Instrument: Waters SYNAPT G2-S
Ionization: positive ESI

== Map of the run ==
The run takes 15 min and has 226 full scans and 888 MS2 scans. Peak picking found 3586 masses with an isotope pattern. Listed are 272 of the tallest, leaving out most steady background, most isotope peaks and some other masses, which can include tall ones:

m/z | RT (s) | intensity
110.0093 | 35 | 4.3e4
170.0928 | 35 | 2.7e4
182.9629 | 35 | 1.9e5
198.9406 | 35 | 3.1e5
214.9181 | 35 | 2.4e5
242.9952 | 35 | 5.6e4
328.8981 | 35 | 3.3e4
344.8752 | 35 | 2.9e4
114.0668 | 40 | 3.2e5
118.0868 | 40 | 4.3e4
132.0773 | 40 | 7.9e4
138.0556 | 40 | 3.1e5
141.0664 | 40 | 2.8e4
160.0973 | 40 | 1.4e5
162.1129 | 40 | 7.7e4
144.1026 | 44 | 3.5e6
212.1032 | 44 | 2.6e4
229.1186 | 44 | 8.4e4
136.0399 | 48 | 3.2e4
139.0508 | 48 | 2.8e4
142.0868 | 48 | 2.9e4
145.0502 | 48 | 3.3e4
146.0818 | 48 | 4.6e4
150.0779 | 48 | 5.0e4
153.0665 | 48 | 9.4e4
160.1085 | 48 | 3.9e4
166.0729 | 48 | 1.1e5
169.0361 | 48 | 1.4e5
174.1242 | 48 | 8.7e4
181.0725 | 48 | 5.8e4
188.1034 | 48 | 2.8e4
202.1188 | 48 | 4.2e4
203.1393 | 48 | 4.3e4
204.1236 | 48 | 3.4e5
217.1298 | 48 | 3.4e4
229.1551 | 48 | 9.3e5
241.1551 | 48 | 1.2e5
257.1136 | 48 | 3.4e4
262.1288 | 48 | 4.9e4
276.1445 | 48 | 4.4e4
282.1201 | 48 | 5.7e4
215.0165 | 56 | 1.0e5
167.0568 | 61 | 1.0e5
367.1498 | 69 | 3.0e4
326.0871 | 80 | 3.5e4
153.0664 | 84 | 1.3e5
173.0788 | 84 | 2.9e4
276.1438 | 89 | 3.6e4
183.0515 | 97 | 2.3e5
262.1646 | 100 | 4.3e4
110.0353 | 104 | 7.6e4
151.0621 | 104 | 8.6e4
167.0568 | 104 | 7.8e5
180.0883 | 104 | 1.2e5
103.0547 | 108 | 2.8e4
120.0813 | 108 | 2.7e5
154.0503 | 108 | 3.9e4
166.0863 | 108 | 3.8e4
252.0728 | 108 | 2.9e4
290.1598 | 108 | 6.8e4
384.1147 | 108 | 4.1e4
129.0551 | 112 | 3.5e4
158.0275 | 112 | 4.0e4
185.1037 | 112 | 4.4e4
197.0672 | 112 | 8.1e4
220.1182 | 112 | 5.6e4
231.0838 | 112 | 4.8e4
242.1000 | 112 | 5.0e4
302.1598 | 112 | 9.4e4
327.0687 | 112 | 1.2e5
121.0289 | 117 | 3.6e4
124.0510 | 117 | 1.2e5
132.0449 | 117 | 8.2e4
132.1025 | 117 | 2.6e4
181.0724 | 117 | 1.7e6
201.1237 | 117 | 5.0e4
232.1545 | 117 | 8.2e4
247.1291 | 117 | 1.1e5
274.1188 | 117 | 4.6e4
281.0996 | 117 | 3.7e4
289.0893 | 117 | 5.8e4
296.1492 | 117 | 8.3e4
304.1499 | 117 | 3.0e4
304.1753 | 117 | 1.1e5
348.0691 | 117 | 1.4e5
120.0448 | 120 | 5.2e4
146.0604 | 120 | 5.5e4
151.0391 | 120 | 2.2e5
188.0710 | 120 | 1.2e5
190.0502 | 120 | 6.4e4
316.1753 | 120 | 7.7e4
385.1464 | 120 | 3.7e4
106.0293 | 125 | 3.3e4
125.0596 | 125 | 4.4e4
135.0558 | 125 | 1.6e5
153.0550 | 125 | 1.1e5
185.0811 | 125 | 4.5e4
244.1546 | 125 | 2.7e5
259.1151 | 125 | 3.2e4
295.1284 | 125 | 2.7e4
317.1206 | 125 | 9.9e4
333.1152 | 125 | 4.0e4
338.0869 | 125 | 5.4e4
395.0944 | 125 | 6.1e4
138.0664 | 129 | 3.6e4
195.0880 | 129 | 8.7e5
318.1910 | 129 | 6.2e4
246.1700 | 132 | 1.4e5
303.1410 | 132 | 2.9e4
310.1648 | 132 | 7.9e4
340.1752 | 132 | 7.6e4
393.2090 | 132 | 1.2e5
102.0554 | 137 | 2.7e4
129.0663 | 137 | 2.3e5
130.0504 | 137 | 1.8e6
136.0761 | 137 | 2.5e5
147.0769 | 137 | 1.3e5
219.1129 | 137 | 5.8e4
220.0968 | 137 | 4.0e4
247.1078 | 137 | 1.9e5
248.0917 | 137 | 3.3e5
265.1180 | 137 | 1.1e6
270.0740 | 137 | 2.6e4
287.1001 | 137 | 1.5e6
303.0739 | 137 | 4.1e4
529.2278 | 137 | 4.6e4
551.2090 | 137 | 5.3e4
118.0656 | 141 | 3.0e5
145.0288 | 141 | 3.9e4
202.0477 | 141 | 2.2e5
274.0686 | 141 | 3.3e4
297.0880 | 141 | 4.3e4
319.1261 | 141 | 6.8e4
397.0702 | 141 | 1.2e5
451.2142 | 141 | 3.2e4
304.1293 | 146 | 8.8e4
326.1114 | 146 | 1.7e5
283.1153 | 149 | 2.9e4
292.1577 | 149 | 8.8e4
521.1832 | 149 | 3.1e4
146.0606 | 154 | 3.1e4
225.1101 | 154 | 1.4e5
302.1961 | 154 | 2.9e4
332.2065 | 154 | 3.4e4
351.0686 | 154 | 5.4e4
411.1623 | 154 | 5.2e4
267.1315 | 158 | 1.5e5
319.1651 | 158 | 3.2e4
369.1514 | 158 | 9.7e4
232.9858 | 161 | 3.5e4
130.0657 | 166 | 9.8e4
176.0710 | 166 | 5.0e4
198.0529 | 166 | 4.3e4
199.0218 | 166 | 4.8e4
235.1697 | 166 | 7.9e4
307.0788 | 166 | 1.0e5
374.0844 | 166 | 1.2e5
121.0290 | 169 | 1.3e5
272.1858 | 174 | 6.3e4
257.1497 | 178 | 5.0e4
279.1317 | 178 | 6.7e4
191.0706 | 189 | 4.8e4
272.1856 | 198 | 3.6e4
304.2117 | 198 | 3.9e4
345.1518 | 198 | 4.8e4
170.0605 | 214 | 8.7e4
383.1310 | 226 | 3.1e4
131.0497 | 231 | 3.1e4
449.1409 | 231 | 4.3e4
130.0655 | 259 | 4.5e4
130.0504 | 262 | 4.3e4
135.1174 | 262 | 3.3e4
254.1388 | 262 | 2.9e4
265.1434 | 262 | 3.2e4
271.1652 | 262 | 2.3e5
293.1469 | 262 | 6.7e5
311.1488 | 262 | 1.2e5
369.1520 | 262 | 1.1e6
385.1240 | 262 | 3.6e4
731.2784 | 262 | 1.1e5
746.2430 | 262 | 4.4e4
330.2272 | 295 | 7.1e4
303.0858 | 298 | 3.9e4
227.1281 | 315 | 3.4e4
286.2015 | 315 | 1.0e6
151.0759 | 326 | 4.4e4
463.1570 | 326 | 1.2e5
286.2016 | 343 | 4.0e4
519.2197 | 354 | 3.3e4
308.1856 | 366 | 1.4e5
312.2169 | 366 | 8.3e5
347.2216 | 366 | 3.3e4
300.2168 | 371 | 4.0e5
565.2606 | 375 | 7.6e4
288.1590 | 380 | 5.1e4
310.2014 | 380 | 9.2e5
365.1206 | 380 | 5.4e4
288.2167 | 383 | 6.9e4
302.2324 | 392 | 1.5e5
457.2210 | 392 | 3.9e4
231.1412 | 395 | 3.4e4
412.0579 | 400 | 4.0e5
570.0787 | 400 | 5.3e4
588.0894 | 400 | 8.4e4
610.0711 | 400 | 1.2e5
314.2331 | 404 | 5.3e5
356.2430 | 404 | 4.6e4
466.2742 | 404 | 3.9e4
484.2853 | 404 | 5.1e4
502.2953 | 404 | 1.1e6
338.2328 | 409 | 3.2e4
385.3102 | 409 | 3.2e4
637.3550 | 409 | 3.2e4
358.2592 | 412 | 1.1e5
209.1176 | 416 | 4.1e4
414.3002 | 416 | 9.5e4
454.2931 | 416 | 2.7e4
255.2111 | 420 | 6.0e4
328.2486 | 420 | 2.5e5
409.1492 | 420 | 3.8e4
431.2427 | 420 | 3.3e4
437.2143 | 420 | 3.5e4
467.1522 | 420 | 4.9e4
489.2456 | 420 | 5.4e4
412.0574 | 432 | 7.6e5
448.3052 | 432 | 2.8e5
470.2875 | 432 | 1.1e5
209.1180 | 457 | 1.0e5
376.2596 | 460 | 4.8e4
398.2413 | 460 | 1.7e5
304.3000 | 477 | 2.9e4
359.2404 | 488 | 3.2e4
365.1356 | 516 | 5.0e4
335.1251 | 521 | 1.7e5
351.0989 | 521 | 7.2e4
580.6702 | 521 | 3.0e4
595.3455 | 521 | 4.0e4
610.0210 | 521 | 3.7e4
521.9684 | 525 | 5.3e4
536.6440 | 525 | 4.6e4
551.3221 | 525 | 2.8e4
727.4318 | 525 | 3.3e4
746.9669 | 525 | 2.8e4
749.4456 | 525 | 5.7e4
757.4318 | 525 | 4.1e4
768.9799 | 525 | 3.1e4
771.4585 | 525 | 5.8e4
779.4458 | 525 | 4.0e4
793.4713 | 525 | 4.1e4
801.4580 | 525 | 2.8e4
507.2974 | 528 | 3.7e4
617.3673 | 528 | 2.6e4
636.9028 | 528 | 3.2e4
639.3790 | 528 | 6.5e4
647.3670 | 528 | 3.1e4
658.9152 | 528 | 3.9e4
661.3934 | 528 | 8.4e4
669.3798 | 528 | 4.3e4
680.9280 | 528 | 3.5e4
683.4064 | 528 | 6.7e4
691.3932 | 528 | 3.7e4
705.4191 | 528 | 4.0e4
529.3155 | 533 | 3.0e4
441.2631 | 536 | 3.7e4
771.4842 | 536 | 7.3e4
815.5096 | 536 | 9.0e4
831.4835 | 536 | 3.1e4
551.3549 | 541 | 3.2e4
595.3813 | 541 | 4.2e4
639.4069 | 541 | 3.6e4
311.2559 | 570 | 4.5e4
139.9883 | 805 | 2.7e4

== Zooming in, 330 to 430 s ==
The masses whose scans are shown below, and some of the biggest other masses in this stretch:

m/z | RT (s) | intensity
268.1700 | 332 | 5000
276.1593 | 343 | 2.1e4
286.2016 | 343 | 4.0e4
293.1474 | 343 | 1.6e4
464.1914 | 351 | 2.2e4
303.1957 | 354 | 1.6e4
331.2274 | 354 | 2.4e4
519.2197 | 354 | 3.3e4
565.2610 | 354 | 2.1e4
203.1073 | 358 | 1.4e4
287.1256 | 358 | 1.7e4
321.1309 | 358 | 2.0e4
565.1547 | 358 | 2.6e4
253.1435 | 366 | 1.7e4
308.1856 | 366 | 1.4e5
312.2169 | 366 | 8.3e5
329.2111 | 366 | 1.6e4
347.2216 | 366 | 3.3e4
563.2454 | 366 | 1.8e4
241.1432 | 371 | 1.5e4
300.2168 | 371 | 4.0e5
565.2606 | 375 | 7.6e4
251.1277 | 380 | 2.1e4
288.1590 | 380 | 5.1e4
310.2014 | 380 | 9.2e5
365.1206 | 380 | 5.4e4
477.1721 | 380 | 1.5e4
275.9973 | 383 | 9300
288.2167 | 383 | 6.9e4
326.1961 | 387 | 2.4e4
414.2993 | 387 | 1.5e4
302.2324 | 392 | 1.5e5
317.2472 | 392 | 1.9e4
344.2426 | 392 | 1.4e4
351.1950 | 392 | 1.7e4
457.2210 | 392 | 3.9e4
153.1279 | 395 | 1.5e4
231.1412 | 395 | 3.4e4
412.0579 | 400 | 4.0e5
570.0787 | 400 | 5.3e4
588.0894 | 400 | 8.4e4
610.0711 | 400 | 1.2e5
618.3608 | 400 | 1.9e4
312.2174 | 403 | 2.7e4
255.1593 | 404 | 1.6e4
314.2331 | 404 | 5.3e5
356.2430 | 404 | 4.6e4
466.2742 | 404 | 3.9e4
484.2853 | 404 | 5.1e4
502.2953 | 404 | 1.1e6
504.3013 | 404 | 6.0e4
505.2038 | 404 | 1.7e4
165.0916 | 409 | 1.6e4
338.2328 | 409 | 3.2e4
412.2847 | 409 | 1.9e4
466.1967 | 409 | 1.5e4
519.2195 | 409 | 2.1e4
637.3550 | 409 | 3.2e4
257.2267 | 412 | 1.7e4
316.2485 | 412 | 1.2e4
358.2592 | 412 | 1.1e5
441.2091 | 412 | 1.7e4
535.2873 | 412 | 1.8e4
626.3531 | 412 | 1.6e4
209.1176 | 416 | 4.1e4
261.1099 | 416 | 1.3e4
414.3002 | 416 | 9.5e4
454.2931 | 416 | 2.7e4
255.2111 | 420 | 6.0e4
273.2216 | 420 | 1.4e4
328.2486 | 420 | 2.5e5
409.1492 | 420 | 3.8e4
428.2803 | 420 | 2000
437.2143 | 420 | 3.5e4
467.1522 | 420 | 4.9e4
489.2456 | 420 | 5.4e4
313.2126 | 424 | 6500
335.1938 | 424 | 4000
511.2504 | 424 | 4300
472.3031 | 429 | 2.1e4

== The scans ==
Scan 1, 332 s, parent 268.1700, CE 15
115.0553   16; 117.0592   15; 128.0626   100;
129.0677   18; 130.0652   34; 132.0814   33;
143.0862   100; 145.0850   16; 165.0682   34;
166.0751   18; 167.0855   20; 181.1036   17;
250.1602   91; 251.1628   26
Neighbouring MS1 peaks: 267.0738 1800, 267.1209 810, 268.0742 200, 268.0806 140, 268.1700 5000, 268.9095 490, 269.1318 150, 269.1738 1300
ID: C18H22NO+; most likely C18H21NO as [M+H]+. No structure assigned. Estimated probability 0.92.
Peak formulas, by exact mass: 115.0553 C9H7+ (loss of C9H15NO); 130.0652 C9H8N+ (loss of C9H14O); 132.0814 C9H10N+ (loss of C9H12O); 143.0862 C11H11+ (loss of C7H11NO); 167.0855 C13H11+ (loss of C5H11NO); 250.1602 C18H20N+ (loss of H2O)
Chance of each structure for C18H21NO [M+H]+: Azacyclonol, OC(c1ccccc1)(c1ccccc1)C1CCNCC1 43%; Pipradrol, OC(c1ccccc1)(c1ccccc1)C1CCCCN1 19%; none of these 38%

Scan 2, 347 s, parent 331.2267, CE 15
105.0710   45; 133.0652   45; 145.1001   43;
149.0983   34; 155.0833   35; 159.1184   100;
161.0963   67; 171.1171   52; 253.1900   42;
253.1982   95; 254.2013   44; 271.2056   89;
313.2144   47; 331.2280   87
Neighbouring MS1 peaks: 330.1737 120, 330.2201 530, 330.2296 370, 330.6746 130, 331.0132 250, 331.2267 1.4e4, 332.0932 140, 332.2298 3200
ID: The ion is C21H31O3+. Estimated probability 0.99.
Peak formulas, by exact mass: 105.0710 C8H9+; 133.0652 C9H9O+ (loss of C12H22O2); 145.1001 C11H13+ (loss of C10H18O3); 159.1184 C12H15+ (loss of C9H16O3); 161.0963 C11H13O+ (loss of C10H18O2); 171.1171 C13H15+ (loss of C8H16O3); 271.2056 C19H27O+ (loss of C2H4O2); 313.2144 C21H29O2+ (loss of H2O); 331.2280 C21H31O3+ precursor

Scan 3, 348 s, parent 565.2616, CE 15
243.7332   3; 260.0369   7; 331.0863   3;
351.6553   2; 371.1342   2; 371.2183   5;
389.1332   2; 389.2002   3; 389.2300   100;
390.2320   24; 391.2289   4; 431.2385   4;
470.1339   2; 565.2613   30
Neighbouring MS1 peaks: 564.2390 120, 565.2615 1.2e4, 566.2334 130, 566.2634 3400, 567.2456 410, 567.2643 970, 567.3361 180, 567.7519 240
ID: C27H42NaO11+; most likely C27H42O11 as [M+Na]+. No structure assigned. Estimated probability 0.93. Likely class: Steroids and steroid derivatives.
Peak formulas, by exact mass: 371.2183 C21H32NaO4+ (loss of C6H10O7); 389.2300 C21H34NaO5+ (loss of C6H8O6); 431.2385 C23H36NaO6+ (loss of C4H6O5); 565.2613 C27H42NaO11+ precursor
Chance of each structure for C27H42O11 [M+Na]+: Cortolone-3-glucuronide, CC12CC(OC3OC(C(=O)O)C(O)C(O)C3O)CCC1CCC1C2C(=O)CC2(C)C1CCC2(O)C(O)CO 21%; CC12CCC(O)CC1CCC1C2C(O)CC2(C)C1CCC2(O)C(=O)COC1OC(C(=O)O)C(O)C(O)C1O 11%; CC12CCC(OC3OC(C(=O)O)C(O)C(O)C3O)CC1CCC1C2C(O)CC2(C)C1CCC2(O)C(=O)CO 8%; CC12CC(=O)C(OC3OC(C(=O)O)C(O)C(O)C3O)CC1CCC1C2C(O)CC2(C)C1CCC2(O)CCO 5%; none of these 55%

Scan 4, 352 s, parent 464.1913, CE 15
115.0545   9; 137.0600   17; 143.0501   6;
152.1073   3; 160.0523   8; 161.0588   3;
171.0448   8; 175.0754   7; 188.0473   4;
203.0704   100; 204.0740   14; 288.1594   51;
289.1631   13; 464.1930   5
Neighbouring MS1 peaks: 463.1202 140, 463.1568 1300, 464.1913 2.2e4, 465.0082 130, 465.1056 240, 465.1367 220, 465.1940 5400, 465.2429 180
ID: C23H30NO9+; most likely C23H29NO9 as [M+H]+. No structure assigned. Estimated probability 0.95. Likely class: Organooxygen compounds.
Peak formulas, by exact mass: 115.0545 C9H7+; 137.0600 C8H9O2+; 143.0501 C10H7O+; 171.0448 C11H7O2+; 175.0754 C11H11O2+; 203.0704 C12H11O3+; 288.1594 C17H22NO3+ (loss of C6H8O6); 464.1930 C23H30NO9+ precursor
Chance of each structure for C23H29NO9 [M+H]+: COc1cc(C=CC=CC(=O)N2CCCCC2)ccc1OC1OC(C(=O)O)C(O)C(O)C1O (in silico) 21%; COc1ccc(C=CC=CC(=O)N2CCCCC2)cc1OC1OC(C(=O)O)C(O)C(O)C1O (in silico) 3%; none of these 76%

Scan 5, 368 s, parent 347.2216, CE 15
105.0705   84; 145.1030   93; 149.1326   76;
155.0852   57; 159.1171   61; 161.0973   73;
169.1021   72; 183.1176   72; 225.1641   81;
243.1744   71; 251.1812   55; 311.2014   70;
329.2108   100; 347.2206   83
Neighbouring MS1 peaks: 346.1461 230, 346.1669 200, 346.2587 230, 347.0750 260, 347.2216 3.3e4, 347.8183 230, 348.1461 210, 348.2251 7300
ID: The ion is C21H31O4+. Estimated probability 1.00.
Peak formulas, by exact mass: 105.0705 C8H9+; 149.1326 C11H17+ (loss of C10H14O4); 155.0852 C12H11+ (loss of C9H20O4); 159.1171 C12H15+ (loss of C9H16O4); 161.0973 C11H13O+ (loss of C10H18O3); 169.1021 C13H13+ (loss of C8H18O4); 183.1176 C14H15+ (loss of C7H16O4); 225.1641 C17H21+ (loss of C4H10O4); 243.1744 C17H23O+ (loss of C4H8O3); 251.1812 C19H23+; 311.2014 C21H27O2+ (loss of 2 H2O); 329.2108 C21H29O3+ (loss of H2O); 347.2206 C21H31O4+ precursor

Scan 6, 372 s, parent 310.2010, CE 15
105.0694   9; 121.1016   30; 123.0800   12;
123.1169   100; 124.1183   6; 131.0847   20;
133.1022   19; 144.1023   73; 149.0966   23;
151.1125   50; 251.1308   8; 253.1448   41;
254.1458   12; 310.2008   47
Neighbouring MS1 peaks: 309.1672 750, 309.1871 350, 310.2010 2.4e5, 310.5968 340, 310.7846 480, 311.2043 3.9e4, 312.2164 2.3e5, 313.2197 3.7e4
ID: The ion is C17H28NO4+. Estimated probability 0.99.
Peak formulas, by exact mass: 105.0694 C8H9+; 121.1016 C9H13+ (loss of C8H15NO4); 123.0800 C8H11O+ (loss of C9H17NO3); 123.1169 C9H15+ (loss of C8H13NO4); 131.0847 C10H11+ (loss of C7H17NO4); 133.1022 C10H13+ (loss of C7H15NO4); 144.1023 C7H14NO2+ (loss of C10H14O2); 149.0966 C10H13O+ (loss of C7H15NO3); 151.1125 C10H15O+ (loss of C7H13NO3); 253.1448 C14H21O4+ (loss of C3H7N); 310.2008 C17H28NO4+ precursor

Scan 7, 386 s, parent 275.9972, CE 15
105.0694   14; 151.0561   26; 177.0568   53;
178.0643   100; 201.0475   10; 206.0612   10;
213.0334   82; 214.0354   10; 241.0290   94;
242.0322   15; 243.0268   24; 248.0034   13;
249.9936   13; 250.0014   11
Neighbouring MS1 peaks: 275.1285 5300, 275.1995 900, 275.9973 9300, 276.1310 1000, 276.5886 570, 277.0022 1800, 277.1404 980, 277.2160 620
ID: Ion formula probably C14H8Cl2NO+. Estimated probability 0.77.
Peak formulas, by exact mass: 178.0643 C13H8N+ (loss of CCl2O); 206.0612 C14H8NO+ (loss of Cl2); 248.0034 C13H8Cl2N+ (loss of CO)
Chance of each structure for C14H9Cl2NO2 [M+H-H2O]+: 5-chloro-3-(2-chlorophenyl)-3-hydroxy-1H-indol-2-one, O=C1Nc2ccc(Cl)cc2C1(O)c1ccccc1Cl 18%; O=C1Nc2cc(Cl)ccc2C1(O)c1ccccc1Cl (in silico) 3%; none of these 79%

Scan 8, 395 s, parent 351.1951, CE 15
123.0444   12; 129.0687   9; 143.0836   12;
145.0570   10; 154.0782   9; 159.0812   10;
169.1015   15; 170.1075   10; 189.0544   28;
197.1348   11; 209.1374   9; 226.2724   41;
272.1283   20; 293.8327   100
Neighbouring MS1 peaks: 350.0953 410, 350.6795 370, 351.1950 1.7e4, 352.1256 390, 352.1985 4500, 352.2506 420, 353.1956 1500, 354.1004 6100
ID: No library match. Formula: undetermined. Small ions: 169.1015 C13H13+.

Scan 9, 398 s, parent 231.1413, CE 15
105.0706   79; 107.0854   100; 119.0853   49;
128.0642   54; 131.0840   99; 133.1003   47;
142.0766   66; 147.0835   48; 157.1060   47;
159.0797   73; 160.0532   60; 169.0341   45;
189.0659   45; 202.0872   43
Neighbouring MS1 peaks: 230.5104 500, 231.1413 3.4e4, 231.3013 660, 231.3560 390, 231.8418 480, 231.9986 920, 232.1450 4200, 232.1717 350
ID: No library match. Formula: undetermined.

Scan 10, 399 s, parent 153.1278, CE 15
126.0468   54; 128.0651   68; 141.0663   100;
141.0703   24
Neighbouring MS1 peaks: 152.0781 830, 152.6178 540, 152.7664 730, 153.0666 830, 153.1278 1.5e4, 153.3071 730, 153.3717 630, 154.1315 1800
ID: Ion formula probably C10H17O+. This scan alone may not settle the call. Much of the strong signal is not assigned to this ion. The spectrum may be mixed.

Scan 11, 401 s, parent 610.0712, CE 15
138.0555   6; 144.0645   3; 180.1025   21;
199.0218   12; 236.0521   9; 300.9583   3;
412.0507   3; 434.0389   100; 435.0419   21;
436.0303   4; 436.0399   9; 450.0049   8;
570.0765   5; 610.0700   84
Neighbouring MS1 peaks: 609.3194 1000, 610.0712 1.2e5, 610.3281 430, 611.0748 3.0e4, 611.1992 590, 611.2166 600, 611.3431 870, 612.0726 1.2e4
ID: [M+Na]+ of C23H20F3N3O10S; a weak lead is celecoxib glucuronide, NS(=O)(=O)c1ccc(-n2nc(C(F)(F)F)cc2-c2ccc(C(=O)OC3OC(C(=O)O)C(O)C(O)C3O)cc2)cc1 or something close to it. Estimated probability 0.68.

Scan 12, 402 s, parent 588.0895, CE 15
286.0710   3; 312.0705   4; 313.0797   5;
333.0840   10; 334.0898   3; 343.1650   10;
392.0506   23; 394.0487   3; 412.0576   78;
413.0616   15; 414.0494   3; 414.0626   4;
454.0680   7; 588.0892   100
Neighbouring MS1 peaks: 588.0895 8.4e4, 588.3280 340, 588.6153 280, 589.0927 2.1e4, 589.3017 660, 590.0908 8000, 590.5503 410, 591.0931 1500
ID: Comes out with scan 11, and together they fit one molecule, C23H20F3N3O10S, as [M+Na]+ there and [M+H]+ here. [M+H]+ of C23H20F3N3O10S; probably celecoxib glucuronide, NS(=O)(=O)c1ccc(-n2nc(C(F)(F)F)cc2-c2ccc(C(=O)OC3OC(C(=O)O)C(O)C(O)C3O)cc2)cc1 or a near isomer. Estimated probability 0.72.
Peak formulas, by exact mass: 343.1650 C20H21F2N2O+; 412.0576 C17H13F3N3O4S+ (loss of C6H8O6); 588.0892 C23H21F3N3O10S+ precursor

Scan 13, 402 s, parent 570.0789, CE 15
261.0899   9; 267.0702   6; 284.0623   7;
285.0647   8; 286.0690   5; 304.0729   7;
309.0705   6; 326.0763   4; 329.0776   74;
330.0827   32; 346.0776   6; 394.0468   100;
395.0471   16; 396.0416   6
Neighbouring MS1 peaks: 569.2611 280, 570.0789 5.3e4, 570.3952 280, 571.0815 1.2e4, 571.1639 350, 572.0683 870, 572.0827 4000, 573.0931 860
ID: Ion formula probably C23H19F3N3O9S+. This ion alone may not settle the call. Estimated probability 0.74.
Peak formulas, by exact mass: 394.0468 C17H11F3N3O3S+ (loss of C6H8O6)

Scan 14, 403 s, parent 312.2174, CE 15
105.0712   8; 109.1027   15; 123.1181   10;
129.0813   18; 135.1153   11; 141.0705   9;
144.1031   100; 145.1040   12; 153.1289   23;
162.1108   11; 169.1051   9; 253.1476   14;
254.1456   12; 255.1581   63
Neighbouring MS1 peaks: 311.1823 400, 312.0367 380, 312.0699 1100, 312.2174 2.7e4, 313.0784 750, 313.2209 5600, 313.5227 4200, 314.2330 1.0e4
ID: Ion formula probably C17H30NO4+. Estimated probability 0.81. Likely class: Fatty Acyls.
Peak formulas, by exact mass: 105.0712 C8H9+; 109.1027 C8H13+; 123.1181 C9H15+ (loss of C8H15NO4); 141.0705 C11H9+; 144.1031 C7H14NO2+ (loss of C10H16O2); 153.1289 C10H17O+ (loss of C7H13NO3); 255.1581 C14H23O4+ (loss of C3H7N)

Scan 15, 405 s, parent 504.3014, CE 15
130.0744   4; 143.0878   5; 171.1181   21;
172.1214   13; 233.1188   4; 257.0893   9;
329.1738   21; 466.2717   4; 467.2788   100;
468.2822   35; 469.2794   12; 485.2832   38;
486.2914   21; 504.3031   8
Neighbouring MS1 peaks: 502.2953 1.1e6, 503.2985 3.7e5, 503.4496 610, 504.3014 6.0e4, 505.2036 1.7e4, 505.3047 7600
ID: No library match. Formula: undetermined. Neutral losses: H2O to 486.2914. Small ions: 171.1181 C13H15+.

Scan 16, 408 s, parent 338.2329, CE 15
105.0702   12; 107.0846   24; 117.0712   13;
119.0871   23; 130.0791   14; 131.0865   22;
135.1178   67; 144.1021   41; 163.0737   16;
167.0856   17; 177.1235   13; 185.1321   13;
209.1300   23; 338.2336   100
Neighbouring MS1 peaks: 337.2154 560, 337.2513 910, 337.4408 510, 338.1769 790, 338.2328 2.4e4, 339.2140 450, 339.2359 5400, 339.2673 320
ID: Ion formula probably C19H32NO4+. Estimated probability 0.62.
Peak formulas, by exact mass: 105.0702 C8H9+; 107.0846 C8H11+; 117.0712 C9H9+; 131.0865 C10H11+; 135.1178 C10H15+; 144.1021 C7H14NO2+ (loss of C12H18O2); 167.0856 C13H11+; 185.1321 C14H17+; 338.2336 C19H32NO4+ precursor
Chance of each structure for C19H31NO4 [M+H]+: C=CCC1CC(C)CC(C)(O)C1C(=O)N1C(=O)OCC1C(C)(C)C 14%; C=CCC1CC(C)C(C)C(CC(=O)N2C(=O)OCC2C(C)(C)C)O1 4%; none of these 82%

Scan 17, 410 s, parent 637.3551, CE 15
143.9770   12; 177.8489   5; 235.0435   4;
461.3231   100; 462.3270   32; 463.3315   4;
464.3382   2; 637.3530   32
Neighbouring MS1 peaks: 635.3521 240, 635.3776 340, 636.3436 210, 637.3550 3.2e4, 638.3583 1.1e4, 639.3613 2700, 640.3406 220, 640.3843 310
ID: Ion formula probably C32H54NaO11+. This scan alone may not settle the call. Estimated probability 0.79.
Peak formulas, by exact mass: 461.3231 C26H46NaO5+ (loss of C6H8O6); 637.3530 C32H54NaO11+ precursor

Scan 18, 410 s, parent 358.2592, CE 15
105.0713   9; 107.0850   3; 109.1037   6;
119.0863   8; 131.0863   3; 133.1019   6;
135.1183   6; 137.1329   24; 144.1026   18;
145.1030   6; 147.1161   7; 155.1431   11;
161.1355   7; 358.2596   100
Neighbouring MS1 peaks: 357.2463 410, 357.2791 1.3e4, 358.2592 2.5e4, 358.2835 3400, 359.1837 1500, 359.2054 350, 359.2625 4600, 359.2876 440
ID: C19H36NO5+; most likely C19H35NO5 as [M+H]+. No structure assigned. Estimated probability 0.81.
Peak formulas, by exact mass: 105.0713 C8H9+; 107.0850 C8H11+; 119.0863 C9H11+; 131.0863 C10H11+; 133.1019 C10H13+; 135.1183 C10H15+; 137.1329 C10H17+; 144.1026 C7H14NO2+; 147.1161 C11H15+; 155.1431 C10H19O+; 358.2596 C19H36NO5+ precursor

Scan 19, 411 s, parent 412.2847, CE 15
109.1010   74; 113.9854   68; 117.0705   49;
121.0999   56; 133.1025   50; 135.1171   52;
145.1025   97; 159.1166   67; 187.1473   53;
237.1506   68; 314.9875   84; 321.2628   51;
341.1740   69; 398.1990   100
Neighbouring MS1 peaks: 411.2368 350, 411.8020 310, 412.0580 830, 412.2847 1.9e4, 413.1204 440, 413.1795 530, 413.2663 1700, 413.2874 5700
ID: Ion formula probably C26H38NO3+. This scan alone may not settle the call. Estimated probability 0.81.
Peak formulas, by exact mass: 109.1010 C8H13+; 117.0705 C9H9+; 121.0999 C9H13+; 133.1025 C10H13+; 135.1171 C10H15+; 145.1025 C11H13+; 159.1166 C12H15+; 187.1473 C14H19+

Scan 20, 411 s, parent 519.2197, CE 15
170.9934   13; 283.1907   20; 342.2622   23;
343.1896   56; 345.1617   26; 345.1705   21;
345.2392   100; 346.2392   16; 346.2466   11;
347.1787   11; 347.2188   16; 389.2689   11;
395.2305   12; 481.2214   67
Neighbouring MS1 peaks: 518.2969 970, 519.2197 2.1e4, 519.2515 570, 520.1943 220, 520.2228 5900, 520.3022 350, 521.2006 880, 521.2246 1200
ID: The ion is C25H36NaO10+. This scan alone may not settle the call.

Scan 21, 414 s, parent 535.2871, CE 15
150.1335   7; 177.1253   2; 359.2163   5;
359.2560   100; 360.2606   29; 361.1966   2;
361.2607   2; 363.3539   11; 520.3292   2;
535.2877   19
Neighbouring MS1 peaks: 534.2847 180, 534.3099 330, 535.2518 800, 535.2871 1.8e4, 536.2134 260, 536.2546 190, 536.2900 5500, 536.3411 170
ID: C27H44NaO9+; most likely C27H44O9 as [M+Na]+. No structure assigned. Estimated probability 0.94. Likely class: Steroids and steroid derivatives.
Peak formulas, by exact mass: 359.2560 C21H36NaO3+ (loss of C6H8O6); 535.2877 C27H44NaO9+ precursor
Chance of each structure for C27H44O9 [M+Na]+: Pregnanetriol 3a-O-b-glucuronide, CC(O)C1(O)CCC2C3CCC4CC(OC5OC(C(=O)O)C(O)C(O)C5O)CCC4(C)C3CCC21C 9%; CC(O)C1CCC2C3CC(O)C4CC(OC5OC(C(=O)O)C(O)C(O)C5O)CCC4(C)C3CCC12C 4%; none of these 87%

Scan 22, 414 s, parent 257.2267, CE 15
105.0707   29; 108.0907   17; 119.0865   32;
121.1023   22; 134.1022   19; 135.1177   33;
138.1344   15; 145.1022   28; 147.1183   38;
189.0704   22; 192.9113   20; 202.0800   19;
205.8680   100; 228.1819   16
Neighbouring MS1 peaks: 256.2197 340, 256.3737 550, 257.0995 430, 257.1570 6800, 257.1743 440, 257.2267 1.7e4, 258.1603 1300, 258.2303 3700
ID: The ion is C19H29+. This scan alone may not settle the call. Much of the strong signal is not assigned to this ion.

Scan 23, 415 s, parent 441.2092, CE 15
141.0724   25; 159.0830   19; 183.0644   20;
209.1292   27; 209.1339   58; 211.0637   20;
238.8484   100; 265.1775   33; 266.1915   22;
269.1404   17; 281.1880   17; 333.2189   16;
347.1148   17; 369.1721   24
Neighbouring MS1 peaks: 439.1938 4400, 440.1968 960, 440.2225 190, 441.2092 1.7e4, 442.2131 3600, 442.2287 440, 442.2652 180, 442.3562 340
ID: The ion is C20H34NaO9+. This scan alone may not settle the call.

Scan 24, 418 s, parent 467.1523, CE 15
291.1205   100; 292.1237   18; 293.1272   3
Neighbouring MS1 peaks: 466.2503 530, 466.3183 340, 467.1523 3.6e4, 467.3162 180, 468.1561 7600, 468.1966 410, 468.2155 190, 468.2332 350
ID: Ion formula probably C20H28NaO11+. Estimated probability 0.63.
Peak formulas, by exact mass: 291.1205 C14H20NaO5+ (loss of C6H8O6)

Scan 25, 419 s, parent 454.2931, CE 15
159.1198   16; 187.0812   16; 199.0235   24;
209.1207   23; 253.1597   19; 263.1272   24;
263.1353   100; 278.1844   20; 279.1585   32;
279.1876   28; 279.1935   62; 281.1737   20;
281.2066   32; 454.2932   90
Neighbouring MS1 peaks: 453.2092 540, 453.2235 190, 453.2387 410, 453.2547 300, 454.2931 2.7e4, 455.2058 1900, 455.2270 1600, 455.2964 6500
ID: The ion is C26H41NNaO4+. This ion alone may not settle the call. Estimated probability 0.96.
Peak formulas, by exact mass: 253.1597 C18H21O+; 281.2066 C15H30NaO3+ (loss of C11H11NO); 454.2932 C26H41NNaO4+ precursor

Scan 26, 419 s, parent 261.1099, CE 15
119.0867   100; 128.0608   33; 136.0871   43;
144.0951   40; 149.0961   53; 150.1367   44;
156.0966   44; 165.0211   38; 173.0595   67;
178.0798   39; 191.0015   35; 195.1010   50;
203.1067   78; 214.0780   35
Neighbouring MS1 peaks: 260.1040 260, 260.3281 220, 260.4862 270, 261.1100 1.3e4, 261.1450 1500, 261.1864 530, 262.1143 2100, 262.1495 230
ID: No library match. Tentative formulas, best first: C15H17O4+ 0.35. Small ions: 119.0867 C9H11+.

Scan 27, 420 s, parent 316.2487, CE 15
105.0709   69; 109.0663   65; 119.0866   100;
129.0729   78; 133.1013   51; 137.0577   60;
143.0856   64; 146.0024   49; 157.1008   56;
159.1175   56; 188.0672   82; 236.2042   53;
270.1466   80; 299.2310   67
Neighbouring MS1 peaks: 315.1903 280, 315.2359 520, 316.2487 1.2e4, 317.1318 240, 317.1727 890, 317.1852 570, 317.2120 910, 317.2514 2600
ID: Ion formula probably C17H34NO4+. This scan alone may not settle the call. Much of the strong signal is not assigned to this ion.

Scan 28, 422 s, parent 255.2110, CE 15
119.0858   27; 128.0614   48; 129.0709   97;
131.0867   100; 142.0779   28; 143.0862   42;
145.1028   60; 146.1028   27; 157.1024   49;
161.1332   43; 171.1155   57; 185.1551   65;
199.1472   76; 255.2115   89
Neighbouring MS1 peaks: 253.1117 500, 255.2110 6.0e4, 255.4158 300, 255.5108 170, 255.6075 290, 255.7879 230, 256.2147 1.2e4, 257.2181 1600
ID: Ion formula probably C19H27+. Estimated probability 0.61.
Peak formulas, by exact mass: 119.0858 C9H11+ (loss of C10H16); 129.0709 C10H9+ (loss of C9H18); 131.0867 C10H11+ (loss of C9H16); 143.0862 C11H11+ (loss of C8H16); 157.1024 C12H13+ (loss of C7H14); 161.1332 C12H17+ (loss of C7H10); 171.1155 C13H15+ (loss of C6H12); 199.1472 C15H19+ (loss of C4H8); 255.2115 C19H27+ precursor

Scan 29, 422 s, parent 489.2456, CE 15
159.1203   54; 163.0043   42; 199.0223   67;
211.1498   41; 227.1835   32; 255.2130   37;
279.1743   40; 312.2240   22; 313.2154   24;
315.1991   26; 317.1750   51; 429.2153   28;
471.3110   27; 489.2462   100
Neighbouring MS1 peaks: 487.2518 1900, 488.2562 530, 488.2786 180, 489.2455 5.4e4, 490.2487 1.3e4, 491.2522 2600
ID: [M+Na]+ of C25H38O8; a weak lead is Androsterone glucuronide, CC12CCC3C(CCC4CC(OC5OC(C(=O)O)C(O)C(O)C5O)CCC43C)C1CCC2=O or something close to it.

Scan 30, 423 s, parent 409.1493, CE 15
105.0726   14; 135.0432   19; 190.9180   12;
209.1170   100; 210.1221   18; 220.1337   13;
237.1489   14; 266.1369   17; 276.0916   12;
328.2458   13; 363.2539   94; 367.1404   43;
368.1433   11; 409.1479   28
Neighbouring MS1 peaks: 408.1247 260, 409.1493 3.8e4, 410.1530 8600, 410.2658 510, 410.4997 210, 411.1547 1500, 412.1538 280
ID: Ion formula probably C20H25O9+. This ion alone may not settle the call.

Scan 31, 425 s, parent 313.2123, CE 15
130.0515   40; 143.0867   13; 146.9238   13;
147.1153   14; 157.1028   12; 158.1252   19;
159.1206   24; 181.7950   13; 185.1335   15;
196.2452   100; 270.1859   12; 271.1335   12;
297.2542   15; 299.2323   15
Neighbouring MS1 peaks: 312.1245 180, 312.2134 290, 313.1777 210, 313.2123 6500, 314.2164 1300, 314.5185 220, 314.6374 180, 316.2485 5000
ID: Ion formula probably C19H30NaO2+. Possibly formed in the source. Much of the strong signal is not assigned to this ion.

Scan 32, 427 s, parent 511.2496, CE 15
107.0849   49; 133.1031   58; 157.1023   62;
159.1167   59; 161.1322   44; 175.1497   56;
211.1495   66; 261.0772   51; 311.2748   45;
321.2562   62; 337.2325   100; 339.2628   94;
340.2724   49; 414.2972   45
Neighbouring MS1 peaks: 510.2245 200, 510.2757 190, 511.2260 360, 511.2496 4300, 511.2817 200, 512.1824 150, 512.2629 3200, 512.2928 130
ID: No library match. Formula: undetermined. Small ions: 157.1023 C12H13+.

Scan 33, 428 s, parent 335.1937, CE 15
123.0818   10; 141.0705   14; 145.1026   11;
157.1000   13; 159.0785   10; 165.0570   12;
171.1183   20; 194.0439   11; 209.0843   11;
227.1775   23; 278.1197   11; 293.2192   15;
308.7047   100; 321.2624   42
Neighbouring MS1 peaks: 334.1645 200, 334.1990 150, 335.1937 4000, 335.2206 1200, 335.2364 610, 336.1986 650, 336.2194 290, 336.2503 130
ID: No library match. Formula: undetermined. Small ions: 123.0818 C8H11O+.

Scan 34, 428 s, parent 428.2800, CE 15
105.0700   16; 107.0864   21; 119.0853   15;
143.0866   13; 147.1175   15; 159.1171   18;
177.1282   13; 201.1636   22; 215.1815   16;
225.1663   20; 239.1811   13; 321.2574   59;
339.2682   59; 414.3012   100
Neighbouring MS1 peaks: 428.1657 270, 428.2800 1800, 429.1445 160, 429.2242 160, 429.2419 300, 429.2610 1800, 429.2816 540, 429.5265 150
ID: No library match. Formula: undetermined. Small ions: 159.1171 C12H15+, 147.1175 C11H15+, 143.0866 C11H11+, 107.0864 C8H11+, 105.0700 C8H9+.

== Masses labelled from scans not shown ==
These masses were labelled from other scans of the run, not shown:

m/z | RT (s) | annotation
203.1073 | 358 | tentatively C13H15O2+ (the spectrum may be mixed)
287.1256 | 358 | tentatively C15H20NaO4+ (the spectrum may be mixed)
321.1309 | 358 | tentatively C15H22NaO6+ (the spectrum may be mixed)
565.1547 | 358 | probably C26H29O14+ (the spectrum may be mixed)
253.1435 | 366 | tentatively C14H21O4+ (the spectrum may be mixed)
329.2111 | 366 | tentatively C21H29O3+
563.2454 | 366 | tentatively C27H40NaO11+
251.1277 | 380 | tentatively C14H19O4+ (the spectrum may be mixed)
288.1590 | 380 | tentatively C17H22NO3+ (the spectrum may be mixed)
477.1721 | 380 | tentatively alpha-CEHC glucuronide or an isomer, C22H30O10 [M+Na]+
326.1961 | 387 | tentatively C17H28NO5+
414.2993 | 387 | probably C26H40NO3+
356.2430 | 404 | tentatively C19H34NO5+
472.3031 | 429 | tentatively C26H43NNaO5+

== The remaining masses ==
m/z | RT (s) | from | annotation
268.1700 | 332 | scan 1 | probably C18H21NO [M+H]+
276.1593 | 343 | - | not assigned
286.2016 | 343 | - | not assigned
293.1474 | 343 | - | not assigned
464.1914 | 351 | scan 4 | probably C23H29NO9 [M+H]+
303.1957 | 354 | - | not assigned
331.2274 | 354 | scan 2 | C21H31O3+
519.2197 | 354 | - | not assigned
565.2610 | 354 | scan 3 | probably C27H42O11 [M+Na]+
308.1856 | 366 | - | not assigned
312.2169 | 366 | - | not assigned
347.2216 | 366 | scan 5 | C21H31O4+
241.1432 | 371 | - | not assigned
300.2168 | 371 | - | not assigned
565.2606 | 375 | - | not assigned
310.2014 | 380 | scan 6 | C17H28NO4+
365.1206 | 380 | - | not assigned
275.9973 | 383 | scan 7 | tentatively C14H8Cl2NO+
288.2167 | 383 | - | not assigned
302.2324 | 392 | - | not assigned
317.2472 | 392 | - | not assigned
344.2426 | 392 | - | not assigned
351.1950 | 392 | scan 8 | not assigned
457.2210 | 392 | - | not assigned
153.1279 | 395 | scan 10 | tentatively C10H17O+ (the spectrum may be mixed)
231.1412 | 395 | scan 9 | not assigned
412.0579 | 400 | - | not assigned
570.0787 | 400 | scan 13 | tentatively C23H19F3N3O9S+
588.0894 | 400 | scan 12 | likely celecoxib glucuronide or an isomer, C23H20F3N3O10S [M+H]+
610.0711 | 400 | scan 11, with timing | probably [M+Na]+ of the molecule that gives 588.0894 (likely celecoxib glucuronide or an isomer)
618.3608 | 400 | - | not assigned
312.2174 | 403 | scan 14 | tentatively C17H30NO4+
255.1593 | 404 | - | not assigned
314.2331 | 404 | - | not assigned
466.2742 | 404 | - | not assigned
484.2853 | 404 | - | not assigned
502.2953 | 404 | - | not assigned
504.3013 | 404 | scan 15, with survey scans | probably an isotope peak of 502.2953
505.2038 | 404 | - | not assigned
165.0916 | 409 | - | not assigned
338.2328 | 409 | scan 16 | tentatively C19H32NO4+
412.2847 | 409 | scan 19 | tentatively C26H38NO3+
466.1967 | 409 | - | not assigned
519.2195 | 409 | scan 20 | probably C25H36NaO10+
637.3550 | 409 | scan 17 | tentatively C32H54NaO11+
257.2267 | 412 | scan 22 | probably C19H29+ (the spectrum may be mixed)
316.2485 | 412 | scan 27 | tentatively C17H34NO4+ (the spectrum may be mixed)
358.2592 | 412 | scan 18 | probably C19H35NO5 [M+H]+
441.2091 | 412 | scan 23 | probably C20H34NaO9+
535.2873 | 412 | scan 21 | probably C27H44O9 [M+Na]+
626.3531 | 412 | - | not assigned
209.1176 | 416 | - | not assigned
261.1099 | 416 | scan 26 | not assigned
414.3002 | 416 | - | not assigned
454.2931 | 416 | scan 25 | probably C26H41NNaO4+
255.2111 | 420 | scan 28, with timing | C19H27+, probably an in-source fragment of the molecule that gives 489.2456 (tentatively Androsterone glucuronide or an isomer)
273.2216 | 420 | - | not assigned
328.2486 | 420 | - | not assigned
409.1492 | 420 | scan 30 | tentatively C20H25O9+
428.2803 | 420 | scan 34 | not assigned
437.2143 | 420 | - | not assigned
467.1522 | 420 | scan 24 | tentatively C20H28NaO11+
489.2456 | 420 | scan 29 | tentatively Androsterone glucuronide or an isomer, C25H38O8 [M+Na]+
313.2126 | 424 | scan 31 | tentatively C19H30NaO2+ (the spectrum may be mixed)
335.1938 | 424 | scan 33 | not assigned
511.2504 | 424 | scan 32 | not assigned

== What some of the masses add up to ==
- At 400 s, 2 masses probably come from one molecule, likely celecoxib glucuronide or an isomer (C23H20F3N3O10S): 588.0894 [M+H]+ and 610.0711 [M+Na]+.
- At 420 s, 2 masses probably come from one molecule, tentatively Androsterone glucuronide or an isomer (C25H38O8): 489.2456 [M+Na]+ and 255.2111 fragment.